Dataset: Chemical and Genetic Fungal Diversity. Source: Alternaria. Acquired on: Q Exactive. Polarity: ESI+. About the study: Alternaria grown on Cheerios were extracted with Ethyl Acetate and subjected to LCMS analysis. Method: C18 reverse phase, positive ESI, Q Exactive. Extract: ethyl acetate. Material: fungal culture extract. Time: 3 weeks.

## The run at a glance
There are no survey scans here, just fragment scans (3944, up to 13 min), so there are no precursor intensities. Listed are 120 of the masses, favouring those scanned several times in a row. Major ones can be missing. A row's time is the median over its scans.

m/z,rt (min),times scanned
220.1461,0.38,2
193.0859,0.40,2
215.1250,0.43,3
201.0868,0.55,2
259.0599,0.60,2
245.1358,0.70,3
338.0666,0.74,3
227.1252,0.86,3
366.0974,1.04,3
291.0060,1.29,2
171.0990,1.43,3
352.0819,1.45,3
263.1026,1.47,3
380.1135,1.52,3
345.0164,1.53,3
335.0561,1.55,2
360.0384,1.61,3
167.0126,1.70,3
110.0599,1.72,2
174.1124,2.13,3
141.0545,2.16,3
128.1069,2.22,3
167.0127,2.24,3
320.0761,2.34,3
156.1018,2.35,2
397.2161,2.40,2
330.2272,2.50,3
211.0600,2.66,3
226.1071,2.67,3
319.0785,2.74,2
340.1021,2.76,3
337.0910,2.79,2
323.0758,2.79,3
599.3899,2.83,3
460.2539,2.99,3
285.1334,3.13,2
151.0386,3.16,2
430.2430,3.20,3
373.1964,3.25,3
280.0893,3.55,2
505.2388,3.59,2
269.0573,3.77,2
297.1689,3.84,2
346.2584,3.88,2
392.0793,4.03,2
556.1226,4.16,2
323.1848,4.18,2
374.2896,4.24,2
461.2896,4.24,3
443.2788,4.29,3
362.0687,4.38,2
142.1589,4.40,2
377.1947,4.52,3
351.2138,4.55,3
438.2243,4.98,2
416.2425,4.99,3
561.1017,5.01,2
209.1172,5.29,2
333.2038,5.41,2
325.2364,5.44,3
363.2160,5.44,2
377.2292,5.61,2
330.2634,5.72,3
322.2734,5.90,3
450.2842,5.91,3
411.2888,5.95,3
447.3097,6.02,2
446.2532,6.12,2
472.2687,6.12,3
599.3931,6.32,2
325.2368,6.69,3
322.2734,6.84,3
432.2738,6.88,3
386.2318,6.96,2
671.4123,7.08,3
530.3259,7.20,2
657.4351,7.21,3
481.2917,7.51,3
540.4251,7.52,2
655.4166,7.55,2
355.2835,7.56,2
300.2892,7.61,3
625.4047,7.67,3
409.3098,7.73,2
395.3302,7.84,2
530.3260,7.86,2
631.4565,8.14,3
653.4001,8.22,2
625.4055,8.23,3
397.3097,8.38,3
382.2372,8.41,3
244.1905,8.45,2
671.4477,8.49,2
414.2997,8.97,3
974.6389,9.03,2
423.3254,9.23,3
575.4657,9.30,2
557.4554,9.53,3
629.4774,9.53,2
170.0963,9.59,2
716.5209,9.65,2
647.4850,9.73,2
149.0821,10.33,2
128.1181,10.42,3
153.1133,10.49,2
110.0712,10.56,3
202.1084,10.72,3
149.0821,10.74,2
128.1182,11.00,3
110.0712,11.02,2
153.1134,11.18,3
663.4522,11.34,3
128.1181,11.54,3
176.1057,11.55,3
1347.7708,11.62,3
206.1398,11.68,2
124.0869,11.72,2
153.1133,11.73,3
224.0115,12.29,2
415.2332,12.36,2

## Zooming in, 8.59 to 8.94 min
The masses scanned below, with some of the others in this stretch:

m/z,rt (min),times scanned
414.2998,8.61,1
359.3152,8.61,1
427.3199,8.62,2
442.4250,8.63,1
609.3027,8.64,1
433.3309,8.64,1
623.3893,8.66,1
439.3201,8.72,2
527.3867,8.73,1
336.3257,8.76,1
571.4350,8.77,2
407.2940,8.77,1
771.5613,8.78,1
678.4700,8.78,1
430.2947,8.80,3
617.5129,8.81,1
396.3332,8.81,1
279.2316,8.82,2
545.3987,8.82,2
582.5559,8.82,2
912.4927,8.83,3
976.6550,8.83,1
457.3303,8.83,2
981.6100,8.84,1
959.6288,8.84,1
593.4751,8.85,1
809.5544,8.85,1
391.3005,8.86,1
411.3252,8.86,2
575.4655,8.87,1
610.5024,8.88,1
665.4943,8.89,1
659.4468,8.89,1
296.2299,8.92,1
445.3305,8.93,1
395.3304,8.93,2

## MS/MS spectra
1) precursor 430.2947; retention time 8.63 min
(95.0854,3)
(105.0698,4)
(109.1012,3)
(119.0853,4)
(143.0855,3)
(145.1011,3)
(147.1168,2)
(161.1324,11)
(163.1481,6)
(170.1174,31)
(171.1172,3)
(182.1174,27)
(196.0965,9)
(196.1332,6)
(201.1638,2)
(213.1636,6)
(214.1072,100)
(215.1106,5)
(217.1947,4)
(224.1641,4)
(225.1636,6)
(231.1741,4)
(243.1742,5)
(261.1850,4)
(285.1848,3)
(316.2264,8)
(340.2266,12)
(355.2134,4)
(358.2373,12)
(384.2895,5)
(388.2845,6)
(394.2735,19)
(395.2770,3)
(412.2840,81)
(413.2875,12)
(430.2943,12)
Level 2: C26H39NO4 | [M+H]+ | CC1(C2C=CC3CC(C)CC(C)C3C2C(=O)c2c(O)c(C(C)CC)n(C)c2O)OC1C

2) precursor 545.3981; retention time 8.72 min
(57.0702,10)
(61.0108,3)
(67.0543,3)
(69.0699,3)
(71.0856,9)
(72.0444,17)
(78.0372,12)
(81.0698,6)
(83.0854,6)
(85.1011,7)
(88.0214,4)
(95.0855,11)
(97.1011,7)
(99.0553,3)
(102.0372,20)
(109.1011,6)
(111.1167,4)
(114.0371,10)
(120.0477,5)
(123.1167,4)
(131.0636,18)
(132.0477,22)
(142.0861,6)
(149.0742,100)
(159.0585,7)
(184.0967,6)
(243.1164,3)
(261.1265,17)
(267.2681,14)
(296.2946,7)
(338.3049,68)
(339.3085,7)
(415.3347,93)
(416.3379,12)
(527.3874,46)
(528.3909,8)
Likely formula C29H56N2O5S ([M+H]+, ion C29H57N2O5S+). (p = 0.96).
Candidates for C29H56N2O5S [M+H]+, with the chance of each:
CCCCCCCCCCCCCCCCCC(=O)SCCNC(=O)CCNC(=O)C(O)C(C)(C)CO (in silico), p=0.21
none of these, p=0.79

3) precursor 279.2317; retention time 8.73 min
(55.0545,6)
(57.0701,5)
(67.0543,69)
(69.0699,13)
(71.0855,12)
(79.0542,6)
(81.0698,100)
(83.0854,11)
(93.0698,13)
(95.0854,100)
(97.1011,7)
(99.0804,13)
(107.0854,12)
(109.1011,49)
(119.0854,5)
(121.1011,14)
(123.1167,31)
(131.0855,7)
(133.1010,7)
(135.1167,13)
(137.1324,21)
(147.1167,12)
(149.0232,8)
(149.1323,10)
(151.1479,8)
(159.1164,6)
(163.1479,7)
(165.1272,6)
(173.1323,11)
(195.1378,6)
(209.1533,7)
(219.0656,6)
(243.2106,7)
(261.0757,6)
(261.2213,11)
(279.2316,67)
Assigned ions: 109.1011 C8H13+, 95.0854 C7H11+, 81.0698 C6H9+, 67.0543 C5H7+. The ion is C18H31O2+. (p = 1.00) Likely class: Fatty Acyls.

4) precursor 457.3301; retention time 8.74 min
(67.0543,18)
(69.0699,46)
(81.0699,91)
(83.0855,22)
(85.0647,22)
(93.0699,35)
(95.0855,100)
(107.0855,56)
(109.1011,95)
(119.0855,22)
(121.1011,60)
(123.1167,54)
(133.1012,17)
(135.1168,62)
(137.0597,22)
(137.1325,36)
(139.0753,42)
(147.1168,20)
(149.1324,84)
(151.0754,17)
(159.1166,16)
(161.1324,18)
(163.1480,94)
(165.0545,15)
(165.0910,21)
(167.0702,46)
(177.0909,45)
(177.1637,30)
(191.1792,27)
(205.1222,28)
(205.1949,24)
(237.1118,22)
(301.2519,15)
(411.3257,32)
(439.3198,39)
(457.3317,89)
The ion is C29H45O4+. (p = 1.00)

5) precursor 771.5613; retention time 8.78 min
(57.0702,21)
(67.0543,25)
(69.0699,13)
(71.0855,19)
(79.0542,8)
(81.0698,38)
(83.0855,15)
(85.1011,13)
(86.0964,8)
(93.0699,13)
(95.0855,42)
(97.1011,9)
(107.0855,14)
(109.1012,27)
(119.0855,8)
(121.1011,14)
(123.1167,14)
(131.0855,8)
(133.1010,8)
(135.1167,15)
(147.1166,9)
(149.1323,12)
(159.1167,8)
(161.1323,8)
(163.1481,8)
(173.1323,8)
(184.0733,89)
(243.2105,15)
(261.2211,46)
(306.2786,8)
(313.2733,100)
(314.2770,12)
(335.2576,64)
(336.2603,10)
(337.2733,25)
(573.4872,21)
By mass alone: 109.1012 C8H13+, 95.0855 C7H11+, 81.0698 C6H9+, 67.0543 C5H7+, 57.0702 C4H9+.

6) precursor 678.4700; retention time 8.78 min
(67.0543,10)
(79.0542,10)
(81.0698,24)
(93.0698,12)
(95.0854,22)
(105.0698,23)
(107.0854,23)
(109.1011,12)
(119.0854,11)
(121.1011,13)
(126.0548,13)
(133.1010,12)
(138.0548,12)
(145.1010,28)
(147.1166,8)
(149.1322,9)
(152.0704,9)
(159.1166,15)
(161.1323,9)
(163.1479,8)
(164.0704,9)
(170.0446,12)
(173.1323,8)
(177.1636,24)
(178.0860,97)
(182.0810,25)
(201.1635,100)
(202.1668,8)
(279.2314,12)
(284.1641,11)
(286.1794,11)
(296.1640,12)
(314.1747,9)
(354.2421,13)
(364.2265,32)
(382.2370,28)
By mass alone: 145.1010 C11H13+, 107.0854 C8H11+, 105.0698 C8H9+, 95.0854 C7H11+, 81.0698 C6H9+.

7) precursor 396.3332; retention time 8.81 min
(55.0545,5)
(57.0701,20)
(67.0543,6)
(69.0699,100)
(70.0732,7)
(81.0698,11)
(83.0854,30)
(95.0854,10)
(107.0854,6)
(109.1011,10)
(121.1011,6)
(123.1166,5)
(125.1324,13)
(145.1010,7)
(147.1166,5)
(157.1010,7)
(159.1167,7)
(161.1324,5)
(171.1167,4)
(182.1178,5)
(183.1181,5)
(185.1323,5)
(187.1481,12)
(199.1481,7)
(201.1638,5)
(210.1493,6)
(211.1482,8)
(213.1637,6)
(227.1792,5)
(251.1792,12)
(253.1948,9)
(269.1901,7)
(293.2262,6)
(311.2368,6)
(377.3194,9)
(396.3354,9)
By mass alone: 125.1324 C9H17+, 83.0854 C6H11+, 81.0698 C6H9+, 69.0699 C5H9+, 57.0701 C4H9+.

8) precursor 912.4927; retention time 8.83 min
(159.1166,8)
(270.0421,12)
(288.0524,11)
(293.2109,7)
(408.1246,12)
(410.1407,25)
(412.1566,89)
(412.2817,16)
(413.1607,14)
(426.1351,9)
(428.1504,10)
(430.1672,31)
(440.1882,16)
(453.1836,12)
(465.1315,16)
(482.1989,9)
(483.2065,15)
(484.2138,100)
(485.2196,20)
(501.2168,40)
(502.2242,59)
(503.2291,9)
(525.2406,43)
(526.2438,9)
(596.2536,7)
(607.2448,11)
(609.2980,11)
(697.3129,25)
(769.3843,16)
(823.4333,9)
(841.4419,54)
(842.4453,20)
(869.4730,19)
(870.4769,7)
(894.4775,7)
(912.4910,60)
By mass alone: 159.1166 C12H15+.

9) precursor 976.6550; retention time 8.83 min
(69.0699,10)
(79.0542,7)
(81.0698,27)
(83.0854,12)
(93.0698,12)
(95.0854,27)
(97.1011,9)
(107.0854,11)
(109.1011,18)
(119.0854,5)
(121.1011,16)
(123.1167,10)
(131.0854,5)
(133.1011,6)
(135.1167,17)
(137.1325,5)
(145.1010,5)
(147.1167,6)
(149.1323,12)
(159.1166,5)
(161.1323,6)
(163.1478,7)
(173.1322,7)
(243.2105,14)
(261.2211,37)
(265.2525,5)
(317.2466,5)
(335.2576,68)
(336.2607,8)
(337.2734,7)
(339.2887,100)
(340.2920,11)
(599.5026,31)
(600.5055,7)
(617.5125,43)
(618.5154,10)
By mass alone: 135.1167 C10H15+, 109.1011 C8H13+, 95.0854 C7H11+, 93.0698 C7H9+, 81.0698 C6H9+.

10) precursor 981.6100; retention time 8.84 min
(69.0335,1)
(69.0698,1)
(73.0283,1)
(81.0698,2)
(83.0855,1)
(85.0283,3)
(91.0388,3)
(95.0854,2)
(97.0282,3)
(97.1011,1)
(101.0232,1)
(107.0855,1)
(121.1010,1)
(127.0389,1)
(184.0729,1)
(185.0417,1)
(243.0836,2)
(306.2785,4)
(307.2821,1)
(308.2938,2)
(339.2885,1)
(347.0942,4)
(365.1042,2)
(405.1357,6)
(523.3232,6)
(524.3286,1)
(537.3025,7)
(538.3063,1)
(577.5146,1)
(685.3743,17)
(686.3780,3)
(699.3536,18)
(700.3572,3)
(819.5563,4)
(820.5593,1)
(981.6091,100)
Neutral losses: C6H10O5 to 819.5563. By mass alone: 97.0282 C5H5O2+, 95.0854 C7H11+, 91.0388 C3H7O3+, 85.0283 C4H5O2+, 81.0698 C6H9+.

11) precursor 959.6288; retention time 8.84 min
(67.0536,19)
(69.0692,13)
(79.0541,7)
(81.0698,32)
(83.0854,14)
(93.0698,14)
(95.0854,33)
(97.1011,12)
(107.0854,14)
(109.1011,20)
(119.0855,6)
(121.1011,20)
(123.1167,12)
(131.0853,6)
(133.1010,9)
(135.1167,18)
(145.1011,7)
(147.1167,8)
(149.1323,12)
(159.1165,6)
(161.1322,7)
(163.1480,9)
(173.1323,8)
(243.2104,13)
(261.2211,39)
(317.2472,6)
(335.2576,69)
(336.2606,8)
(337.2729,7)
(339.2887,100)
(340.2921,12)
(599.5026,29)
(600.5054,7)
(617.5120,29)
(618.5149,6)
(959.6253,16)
By mass alone: 135.1167 C10H15+, 109.1011 C8H13+, 95.0854 C7H11+, 81.0698 C6H9+, 67.0536 C5H7+.

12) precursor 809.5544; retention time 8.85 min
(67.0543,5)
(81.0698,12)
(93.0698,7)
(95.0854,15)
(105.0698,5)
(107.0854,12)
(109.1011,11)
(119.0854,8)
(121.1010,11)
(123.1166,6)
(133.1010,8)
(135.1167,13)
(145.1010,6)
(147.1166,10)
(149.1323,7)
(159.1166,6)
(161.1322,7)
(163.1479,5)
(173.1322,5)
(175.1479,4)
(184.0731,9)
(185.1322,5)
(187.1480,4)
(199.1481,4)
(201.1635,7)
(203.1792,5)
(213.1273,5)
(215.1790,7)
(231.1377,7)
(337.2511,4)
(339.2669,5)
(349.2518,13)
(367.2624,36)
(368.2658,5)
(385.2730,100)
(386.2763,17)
By mass alone: 135.1167 C10H15+, 109.1011 C8H13+, 107.0854 C8H11+, 95.0854 C7H11+, 81.0698 C6H9+.

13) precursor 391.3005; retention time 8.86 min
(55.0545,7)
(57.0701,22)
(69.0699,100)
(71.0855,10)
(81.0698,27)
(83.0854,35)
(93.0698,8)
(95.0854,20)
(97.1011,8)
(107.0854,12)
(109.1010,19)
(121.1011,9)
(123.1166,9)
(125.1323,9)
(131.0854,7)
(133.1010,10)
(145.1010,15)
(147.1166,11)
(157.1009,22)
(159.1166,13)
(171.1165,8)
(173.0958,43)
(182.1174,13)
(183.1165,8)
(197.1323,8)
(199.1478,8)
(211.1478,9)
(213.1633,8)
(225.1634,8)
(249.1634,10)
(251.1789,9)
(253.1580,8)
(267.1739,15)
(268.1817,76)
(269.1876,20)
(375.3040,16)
Ion formula probably C28H39O+. This ion alone may not settle the call. (p = 0.72)

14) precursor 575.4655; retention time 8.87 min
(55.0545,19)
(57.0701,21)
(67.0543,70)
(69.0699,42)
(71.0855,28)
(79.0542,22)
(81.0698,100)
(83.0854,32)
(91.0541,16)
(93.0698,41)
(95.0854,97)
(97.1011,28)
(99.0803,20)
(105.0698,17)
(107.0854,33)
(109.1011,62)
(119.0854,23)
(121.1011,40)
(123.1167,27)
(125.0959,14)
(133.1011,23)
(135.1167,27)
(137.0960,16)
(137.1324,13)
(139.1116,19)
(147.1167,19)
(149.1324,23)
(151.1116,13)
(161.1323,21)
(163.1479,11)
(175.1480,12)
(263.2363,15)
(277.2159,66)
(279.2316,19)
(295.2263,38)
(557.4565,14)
Neutral losses: H2O to 557.4565. Ion formula probably C36H63O5+.

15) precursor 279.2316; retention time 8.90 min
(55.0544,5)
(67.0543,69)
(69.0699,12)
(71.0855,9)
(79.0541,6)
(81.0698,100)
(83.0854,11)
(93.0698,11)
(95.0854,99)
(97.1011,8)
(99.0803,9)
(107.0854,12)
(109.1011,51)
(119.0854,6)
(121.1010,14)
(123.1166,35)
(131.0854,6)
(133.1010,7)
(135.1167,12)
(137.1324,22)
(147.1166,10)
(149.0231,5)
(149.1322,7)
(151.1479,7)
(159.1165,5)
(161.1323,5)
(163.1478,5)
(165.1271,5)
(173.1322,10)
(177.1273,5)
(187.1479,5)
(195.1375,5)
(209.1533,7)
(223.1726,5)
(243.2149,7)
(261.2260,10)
[M+H]+ of FA 18:3, C18H30O2; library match, given at the level the spectrum supports.

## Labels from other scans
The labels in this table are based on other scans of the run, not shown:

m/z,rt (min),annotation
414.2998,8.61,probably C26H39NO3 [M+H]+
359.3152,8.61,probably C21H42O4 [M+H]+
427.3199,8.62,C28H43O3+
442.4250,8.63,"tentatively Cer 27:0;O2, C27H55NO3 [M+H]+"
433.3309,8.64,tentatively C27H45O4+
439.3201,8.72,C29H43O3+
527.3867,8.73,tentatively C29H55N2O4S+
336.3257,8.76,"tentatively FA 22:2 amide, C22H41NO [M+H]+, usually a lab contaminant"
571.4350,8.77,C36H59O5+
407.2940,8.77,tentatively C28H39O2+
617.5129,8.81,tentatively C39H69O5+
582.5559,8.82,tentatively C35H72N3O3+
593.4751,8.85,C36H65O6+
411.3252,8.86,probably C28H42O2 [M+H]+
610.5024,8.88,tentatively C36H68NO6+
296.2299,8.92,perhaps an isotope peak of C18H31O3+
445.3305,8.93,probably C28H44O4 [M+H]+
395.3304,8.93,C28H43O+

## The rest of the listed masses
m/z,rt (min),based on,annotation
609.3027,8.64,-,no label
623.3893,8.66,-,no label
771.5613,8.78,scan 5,no label
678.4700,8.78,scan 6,no label
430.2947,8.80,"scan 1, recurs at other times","putatively CCC(C)c1c(O)c(C(=O)C2C3C(C)CC(C)CC3C=CC2C2(C)OC2C)c(O)n1C, C26H39NO4 [M+H]+ (perhaps background, or a peak's tail)"
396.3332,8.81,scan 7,no label
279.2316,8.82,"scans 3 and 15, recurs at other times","putatively FA 18:3, C18H30O2 [M+H]+ (perhaps background, or a peak's tail)"
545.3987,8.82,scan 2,probably C29H56N2O5S [M+H]+
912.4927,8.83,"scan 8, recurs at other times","no label (perhaps background, or a peak's tail)"
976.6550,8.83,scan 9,no label
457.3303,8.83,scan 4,C29H45O4+
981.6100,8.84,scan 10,no label
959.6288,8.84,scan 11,no label
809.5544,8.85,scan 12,no label
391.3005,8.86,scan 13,tentatively C28H39O+
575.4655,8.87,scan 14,tentatively C36H63O5+
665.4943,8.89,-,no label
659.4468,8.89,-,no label